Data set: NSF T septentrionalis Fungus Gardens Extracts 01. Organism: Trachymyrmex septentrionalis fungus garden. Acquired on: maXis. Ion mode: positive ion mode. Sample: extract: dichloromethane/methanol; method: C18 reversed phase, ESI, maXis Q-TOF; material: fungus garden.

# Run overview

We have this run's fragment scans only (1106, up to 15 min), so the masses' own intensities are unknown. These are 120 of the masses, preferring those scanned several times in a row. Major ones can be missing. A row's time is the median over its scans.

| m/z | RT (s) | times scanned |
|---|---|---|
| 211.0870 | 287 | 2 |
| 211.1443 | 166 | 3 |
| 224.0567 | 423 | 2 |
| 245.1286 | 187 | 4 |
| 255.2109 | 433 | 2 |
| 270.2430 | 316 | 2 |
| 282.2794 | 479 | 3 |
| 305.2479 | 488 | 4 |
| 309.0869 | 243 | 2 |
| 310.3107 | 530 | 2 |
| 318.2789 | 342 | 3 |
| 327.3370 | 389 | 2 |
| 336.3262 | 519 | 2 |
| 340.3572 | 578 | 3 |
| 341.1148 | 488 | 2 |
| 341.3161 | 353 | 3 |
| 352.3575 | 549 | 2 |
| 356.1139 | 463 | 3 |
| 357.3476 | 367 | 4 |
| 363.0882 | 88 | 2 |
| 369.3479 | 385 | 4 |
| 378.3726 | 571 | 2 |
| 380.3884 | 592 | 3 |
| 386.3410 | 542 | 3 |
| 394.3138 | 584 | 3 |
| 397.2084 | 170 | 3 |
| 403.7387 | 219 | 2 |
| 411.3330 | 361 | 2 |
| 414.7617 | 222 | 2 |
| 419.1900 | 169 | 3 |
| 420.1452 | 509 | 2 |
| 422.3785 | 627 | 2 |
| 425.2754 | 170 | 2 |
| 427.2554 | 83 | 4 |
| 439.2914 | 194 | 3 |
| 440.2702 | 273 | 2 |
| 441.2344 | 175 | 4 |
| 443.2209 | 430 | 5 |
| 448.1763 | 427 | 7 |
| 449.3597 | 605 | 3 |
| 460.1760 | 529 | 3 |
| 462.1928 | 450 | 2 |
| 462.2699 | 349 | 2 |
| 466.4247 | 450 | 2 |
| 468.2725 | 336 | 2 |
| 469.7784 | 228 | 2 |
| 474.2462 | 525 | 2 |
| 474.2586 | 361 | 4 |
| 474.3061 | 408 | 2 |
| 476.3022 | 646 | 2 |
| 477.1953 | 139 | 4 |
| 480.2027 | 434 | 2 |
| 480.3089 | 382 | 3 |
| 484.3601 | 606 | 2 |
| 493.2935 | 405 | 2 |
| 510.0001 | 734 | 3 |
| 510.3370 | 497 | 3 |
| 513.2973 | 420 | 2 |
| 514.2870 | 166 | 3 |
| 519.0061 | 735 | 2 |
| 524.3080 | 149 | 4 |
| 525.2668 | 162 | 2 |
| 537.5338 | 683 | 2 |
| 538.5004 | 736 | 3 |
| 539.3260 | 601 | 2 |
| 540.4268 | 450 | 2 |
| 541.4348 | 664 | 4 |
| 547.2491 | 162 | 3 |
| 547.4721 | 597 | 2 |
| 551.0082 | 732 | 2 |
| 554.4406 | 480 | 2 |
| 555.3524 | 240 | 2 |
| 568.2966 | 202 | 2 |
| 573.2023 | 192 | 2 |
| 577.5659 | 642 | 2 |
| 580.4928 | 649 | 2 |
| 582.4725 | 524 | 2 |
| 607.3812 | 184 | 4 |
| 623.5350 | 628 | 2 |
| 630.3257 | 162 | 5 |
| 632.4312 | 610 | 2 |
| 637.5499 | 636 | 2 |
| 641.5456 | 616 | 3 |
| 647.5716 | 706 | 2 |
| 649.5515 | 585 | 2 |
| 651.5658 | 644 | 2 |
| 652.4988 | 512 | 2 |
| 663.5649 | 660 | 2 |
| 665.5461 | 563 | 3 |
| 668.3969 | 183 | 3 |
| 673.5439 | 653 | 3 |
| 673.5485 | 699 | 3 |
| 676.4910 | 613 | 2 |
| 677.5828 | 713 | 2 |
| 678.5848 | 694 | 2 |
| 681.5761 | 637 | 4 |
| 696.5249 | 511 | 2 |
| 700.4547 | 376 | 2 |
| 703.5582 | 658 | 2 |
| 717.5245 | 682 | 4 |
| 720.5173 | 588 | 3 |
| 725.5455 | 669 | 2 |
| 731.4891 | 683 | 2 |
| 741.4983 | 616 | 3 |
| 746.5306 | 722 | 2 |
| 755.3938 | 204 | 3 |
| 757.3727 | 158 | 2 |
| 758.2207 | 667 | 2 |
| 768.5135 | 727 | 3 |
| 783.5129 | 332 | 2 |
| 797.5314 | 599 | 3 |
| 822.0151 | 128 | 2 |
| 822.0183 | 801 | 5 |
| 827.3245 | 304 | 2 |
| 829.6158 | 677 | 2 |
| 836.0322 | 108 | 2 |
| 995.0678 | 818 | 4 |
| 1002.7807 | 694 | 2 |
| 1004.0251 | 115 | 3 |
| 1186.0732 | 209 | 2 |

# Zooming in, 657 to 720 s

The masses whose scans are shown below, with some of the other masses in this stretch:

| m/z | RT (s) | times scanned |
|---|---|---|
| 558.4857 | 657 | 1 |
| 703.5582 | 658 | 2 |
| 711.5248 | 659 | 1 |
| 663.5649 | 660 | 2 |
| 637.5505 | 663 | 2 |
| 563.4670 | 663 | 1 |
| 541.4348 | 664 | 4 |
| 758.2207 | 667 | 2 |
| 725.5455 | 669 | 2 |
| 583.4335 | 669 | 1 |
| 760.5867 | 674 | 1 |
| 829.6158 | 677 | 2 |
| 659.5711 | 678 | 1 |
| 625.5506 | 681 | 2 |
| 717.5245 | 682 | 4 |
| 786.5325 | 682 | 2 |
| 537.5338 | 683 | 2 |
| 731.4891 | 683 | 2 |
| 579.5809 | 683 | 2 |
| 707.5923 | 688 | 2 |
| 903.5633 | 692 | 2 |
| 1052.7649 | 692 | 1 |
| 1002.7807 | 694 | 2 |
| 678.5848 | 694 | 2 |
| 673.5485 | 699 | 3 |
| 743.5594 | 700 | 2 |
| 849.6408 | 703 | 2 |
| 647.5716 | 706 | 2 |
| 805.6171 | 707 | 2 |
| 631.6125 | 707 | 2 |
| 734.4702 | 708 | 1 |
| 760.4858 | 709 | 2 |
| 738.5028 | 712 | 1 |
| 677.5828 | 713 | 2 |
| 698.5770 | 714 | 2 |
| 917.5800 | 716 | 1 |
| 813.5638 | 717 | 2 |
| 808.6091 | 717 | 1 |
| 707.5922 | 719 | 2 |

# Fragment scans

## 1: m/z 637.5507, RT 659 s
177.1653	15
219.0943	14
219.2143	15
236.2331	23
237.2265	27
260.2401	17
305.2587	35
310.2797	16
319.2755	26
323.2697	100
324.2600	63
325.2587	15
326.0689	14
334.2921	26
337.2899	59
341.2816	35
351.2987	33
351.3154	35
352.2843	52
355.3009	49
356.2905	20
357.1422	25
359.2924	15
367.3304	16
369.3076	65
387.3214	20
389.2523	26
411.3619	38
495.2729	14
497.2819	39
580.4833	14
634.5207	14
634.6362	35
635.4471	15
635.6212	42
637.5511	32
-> Tentative composition C38H73N2O5+.

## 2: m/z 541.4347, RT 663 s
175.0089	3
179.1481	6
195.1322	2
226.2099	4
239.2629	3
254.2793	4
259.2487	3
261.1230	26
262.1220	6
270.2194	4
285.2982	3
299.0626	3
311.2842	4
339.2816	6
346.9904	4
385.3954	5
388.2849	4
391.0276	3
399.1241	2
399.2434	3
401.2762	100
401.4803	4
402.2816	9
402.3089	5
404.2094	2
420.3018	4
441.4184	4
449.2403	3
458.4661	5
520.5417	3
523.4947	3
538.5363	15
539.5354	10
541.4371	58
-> Tentative composition C30H63NaO4P+. A better scan would help confirm this.

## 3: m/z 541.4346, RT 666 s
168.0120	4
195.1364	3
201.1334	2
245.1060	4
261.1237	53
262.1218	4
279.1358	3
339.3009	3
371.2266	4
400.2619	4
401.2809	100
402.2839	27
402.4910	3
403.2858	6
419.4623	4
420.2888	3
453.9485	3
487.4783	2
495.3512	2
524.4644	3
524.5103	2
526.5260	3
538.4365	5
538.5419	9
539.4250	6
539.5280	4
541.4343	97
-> Tentative composition C30H63NaO4P+. A better scan would help confirm this.

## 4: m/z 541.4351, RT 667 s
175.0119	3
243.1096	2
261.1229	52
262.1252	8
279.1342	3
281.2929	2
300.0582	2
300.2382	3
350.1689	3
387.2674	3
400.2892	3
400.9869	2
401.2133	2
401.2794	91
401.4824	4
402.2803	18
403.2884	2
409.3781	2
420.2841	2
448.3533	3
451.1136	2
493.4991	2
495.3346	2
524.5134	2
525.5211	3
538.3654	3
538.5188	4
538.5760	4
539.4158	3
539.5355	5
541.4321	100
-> Tentative composition C30H63NaO4P+. A better scan would help confirm this. Confidence 0.69.
Annotated peaks: 541.4321 C30H63NaO4P+ precursor; 401.2794 C20H43NaO4P+; 261.1229 C10H23NaO4P+

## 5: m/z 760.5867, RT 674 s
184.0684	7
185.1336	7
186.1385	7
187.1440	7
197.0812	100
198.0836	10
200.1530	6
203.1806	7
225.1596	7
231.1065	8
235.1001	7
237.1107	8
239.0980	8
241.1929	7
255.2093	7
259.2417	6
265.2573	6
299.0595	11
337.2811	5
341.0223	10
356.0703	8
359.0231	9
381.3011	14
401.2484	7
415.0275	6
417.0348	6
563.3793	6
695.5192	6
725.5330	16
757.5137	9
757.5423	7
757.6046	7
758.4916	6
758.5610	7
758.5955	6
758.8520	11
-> Tentative composition C42H83NO8P+. A better scan would help confirm this. Confidence 0.81.
Annotated peaks: 381.3011 C23H41O4+; 259.2417 C19H31+; 255.2093 C19H27+; 197.0812 C10H13O4+

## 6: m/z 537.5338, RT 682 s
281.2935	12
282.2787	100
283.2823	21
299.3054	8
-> [M+H]+ of C34H68N2O2; a weak lead is N-[2-(hexadecanoylamino)ethyl]hexadecanamide, CCCCCCCCCCCCCCCC(=O)NCCNC(=O)CCCCCCCCCCCCCCC or something close to it. Confidence 0.68. Likely class: Fatty Acyls.
Annotated peaks: 299.3054 C18H39N2O+; 282.2787 C18H36NO+; 281.2935 C18H37N2+

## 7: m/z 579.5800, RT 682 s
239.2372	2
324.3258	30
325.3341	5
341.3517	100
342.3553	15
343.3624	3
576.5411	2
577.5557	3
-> Ranked ion formulas (unconfirmed): C37H75N2O2+ 0.17.

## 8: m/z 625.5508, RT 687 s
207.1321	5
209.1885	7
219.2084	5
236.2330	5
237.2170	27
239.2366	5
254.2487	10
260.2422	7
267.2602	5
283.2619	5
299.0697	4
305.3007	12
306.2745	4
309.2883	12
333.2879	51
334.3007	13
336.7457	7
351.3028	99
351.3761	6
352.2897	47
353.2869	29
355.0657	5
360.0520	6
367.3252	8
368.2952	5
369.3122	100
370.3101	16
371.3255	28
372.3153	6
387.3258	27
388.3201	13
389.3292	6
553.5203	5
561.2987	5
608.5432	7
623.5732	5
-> Tentative composition C37H73N2O5+. A better scan would help confirm this.

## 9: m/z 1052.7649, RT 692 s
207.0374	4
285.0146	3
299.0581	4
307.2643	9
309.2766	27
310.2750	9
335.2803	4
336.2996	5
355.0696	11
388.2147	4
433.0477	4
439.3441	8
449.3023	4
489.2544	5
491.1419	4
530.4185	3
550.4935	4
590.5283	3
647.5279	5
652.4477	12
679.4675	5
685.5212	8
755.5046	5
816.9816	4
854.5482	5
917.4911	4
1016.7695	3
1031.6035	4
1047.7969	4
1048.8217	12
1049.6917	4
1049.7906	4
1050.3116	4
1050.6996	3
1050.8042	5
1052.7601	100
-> Tentative composition C61H108NNaO9P+. Confidence 0.54.
Annotated peaks: 1052.7601 C61H108NNaO9P+ precursor; 1016.7695 C60H107NO9P+ loss of CHNa; 355.0696 C17H17NaO5P+; 335.2803 C18H39O5+; 310.2750 C19H36NO2+; 309.2766 C18H38NaO2+; 307.2643 C20H35O2+

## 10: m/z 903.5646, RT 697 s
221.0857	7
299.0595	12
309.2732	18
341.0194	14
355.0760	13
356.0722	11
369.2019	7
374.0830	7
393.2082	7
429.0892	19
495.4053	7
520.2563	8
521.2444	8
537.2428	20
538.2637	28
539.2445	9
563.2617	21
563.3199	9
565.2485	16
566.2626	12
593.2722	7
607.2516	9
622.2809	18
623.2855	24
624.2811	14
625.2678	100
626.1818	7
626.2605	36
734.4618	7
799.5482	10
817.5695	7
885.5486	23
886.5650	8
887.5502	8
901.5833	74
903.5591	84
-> Tentative composition C55H75N4O7+. A better scan would help confirm this. Confidence 0.67.
Annotated peaks: 903.5591 C55H75N4O7+ precursor; 885.5486 C55H73N4O6+ loss of H2O; 625.2678 C35H37N4O7+; 624.2811 C37H40N2O7+•; 623.2855 C36H39N4O6+; 622.2809 C38H40NO7+; 607.2516 C35H35N4O6+; 566.2626 C34H36N3O5+; 563.3199 C32H43N4O5+; 563.2617 C31H37N3O7+•; 521.2444 C33H33N2O4+; 369.2019 C18H29N2O6+

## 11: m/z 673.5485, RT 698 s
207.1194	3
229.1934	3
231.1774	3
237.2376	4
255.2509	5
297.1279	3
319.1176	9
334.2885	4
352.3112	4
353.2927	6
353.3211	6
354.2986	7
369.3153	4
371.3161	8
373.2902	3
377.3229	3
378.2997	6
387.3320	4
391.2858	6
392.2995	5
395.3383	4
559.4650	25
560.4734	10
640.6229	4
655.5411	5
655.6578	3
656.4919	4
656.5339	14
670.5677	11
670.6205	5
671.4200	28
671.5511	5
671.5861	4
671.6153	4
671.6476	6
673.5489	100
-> Composition C39H74N2NaO5+; not identified further. Another ion of the same compound would help confirm this.

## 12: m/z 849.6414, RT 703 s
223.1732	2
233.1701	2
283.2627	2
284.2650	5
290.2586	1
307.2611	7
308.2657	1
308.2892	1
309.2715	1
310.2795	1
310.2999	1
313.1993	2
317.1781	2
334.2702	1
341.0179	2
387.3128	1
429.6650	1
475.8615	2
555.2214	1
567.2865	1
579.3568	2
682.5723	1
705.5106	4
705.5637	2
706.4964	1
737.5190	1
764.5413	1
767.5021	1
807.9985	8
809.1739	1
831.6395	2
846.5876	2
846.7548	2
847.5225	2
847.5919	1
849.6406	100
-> Tentative composition C48H90NaO10+. Another ion of the same compound would help confirm this.

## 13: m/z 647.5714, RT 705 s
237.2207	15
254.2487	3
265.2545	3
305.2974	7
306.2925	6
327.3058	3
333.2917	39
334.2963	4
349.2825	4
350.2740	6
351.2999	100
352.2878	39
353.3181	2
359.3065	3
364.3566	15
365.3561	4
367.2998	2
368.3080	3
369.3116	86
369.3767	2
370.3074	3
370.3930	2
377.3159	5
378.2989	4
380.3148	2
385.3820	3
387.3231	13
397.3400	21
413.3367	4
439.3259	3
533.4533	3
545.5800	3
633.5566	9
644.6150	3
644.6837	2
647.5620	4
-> Tentative composition C40H75N2O4+. Another ion of the same compound would help confirm this. Confidence 0.86.
Annotated peaks: 633.5566 C39H73N2O4+ loss of CH2; 387.3231 C21H43N2O4+; 377.3159 C23H41N2O2+; 369.3116 C21H41N2O3+; 364.3566 C24H46NO+; 352.2878 C24H36N2+•; 351.2999 C21H39N2O2+; 237.2207 C16H29O+

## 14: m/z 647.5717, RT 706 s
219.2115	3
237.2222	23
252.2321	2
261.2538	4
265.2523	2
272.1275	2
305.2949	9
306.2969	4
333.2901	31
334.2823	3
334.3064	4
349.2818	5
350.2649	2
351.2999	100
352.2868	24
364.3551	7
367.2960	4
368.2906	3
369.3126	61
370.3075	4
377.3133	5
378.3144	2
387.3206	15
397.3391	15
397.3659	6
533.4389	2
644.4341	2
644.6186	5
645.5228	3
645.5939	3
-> Tentative composition C40H75N2O4+. Another ion of the same compound would help confirm this. Confidence 0.87.
Annotated peaks: 397.3659 C25H49O3+; 387.3206 C21H43N2O4+; 369.3126 C21H41N2O3+; 352.2868 C24H36N2+•; 351.2999 C21H39N2O2+; 333.2901 C21H37N2O+; 305.2949 C20H37N2+; 261.2538 C14H33N2O2+; 237.2222 C16H29O+

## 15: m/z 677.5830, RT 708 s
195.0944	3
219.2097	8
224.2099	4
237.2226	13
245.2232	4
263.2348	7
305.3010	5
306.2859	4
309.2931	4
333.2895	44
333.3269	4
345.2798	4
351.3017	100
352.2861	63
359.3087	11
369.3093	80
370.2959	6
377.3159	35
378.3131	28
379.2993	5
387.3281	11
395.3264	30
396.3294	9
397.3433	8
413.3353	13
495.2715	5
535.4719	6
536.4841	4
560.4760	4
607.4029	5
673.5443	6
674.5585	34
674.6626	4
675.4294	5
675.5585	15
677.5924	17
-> [M+H]+ of C41H76N2O5; a weak lead is CCCCCC=CCC=CCCCCCCCCCC(=O)OC(CCCCCCCC)CCCCCCC(=O)NC(CCCN)C(=O)O or something close to it. Confidence 0.52.
Annotated peaks: 535.4719 C34H63O4+; 413.3353 C23H45N2O4+; 397.3433 C23H45N2O3+; 395.3264 C23H43N2O3+; 378.3131 C24H42O3+•; 377.3159 C23H41N2O2+; 370.2959 C21H40NO4+; 369.3093 C21H41N2O3+; 352.2861 C24H36N2+•; 351.3017 C21H39N2O2+; 345.2798 C23H37O2+; 333.3269 C22H41N2+; 333.2895 C21H37N2O+; 219.2097 C16H27+
Possible structures for C41H76N2O5 [M+H]+ (probability): CCCCCC=CCC=CCCCCCCCCCC(=O)OC(CCCCCCCC)CCCCCCC(=O)NC(CCCN)C(=O)O 0.14; CCCCCC=CCC=CCCCCCCCCCC(=O)OC(CCCCCCC)CCCCCCCC(=O)NC(CCCN)C(=O)O (in silico) 0.03; other 0.83

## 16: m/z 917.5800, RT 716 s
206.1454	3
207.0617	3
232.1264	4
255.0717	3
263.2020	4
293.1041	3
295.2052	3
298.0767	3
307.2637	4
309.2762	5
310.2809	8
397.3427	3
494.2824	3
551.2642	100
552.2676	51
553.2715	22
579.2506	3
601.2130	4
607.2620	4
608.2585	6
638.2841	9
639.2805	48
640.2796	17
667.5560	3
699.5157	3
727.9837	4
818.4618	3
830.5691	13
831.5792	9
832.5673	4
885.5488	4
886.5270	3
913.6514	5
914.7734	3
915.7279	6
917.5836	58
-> Tentative composition C45H87N2NaO13P+. Another ion of the same compound would help confirm this.

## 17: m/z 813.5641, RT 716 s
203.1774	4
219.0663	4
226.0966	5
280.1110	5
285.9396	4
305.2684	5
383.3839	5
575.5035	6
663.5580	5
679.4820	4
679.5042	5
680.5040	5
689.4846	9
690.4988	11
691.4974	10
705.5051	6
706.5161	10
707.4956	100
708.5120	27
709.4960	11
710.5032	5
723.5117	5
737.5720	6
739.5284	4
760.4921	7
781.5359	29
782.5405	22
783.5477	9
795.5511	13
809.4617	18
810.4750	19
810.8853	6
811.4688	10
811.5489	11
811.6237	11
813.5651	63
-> Precursor loses H2O to 795.5511, CH4O to 781.5359.

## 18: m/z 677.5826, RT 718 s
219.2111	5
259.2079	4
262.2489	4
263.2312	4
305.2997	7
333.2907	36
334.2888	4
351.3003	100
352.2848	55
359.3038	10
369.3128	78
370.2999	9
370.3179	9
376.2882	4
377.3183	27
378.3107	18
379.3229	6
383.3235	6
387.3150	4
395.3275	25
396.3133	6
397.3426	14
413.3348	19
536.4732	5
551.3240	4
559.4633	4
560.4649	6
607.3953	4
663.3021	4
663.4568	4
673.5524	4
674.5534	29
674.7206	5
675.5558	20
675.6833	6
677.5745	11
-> [M+H]+ of C41H76N2O5; a weak lead is CCCCCC=CCC=CCCCCCCCCCC(=O)OC(CCCCCCCC)CCCCCCC(=O)NC(CCCN)C(=O)O or something close to it. Confidence 0.52.
Annotated peaks: 677.5745 C41H77N2O5+ precursor; 560.4649 C35H62NO4+; 397.3426 C23H45N2O3+; 395.3275 C23H43N2O3+; 378.3107 C24H42O3+•; 359.3038 C23H39N2O+; 352.2848 C21H38NO3+; 351.3003 C21H39N2O2+; 333.2907 C21H37N2O+; 219.2111 C16H27+
Possible structures for C41H76N2O5 [M+H]+ (probability): CCCCCC=CCC=CCCCCCCCCCC(=O)OC(CCCCCCCC)CCCCCCC(=O)NC(CCCN)C(=O)O 0.13; CCCCCC=CCC=CCCCCCCCCCC(=O)OC(CCCCCCC)CCCCCCCC(=O)NC(CCCN)C(=O)O (in silico) 0.03; other 0.84

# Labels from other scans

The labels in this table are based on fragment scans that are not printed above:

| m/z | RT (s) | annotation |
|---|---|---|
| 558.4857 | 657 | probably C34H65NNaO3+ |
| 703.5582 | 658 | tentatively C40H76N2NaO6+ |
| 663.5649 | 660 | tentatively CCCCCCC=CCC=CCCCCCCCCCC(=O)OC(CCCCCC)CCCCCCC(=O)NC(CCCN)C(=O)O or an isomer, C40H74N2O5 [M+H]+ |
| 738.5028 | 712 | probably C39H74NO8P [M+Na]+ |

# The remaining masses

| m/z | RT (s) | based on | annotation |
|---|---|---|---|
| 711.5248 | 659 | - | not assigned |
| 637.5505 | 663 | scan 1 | tentatively C38H73N2O5+ |
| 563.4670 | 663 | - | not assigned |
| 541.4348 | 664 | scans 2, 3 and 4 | tentatively C30H63NaO4P+ |
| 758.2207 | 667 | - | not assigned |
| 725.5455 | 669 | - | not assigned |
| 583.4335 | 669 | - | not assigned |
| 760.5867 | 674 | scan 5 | tentatively C42H83NO8P+ |
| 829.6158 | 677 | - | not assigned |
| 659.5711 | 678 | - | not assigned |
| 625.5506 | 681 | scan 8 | tentatively C37H73N2O5+ |
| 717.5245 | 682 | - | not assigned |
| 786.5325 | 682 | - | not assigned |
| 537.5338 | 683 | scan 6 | tentatively N-[2-(hexadecanoylamino)ethyl]hexadecanamide or an isomer, C34H68N2O2 [M+H]+, usually a lab contaminant |
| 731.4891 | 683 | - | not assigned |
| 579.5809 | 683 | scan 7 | not assigned |
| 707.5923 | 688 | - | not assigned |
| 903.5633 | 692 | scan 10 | tentatively C55H75N4O7+ |
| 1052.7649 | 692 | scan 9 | tentatively C61H108NNaO9P+ |
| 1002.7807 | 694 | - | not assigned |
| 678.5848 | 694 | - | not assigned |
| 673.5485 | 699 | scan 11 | probably C39H74N2NaO5+ |
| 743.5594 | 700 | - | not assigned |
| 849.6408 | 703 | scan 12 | tentatively C48H90NaO10+ |
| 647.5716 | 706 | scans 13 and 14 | tentatively C40H75N2O4+ |
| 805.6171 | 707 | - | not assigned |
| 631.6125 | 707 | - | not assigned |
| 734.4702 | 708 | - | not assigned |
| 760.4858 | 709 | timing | probably [M+2Na-H]+ of the molecule that gives 738.5028 (C39H74NO8P) |
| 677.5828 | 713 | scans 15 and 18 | tentatively CCCCCC=CCC=CCCCCCCCCCC(=O)OC(CCCCCCCC)CCCCCCC(=O)NC(CCCN)C(=O)O or an isomer, C41H76N2O5 [M+H]+ |
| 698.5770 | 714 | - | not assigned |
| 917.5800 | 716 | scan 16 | tentatively C45H87N2NaO13P+ |
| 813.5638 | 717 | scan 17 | not assigned |
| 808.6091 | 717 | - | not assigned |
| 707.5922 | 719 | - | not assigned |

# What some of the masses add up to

- At 712 s, 2 masses probably come from one molecule, C39H74NO8P: 738.5028 [M+Na]+ and 760.4858 [M+2Na-H]+.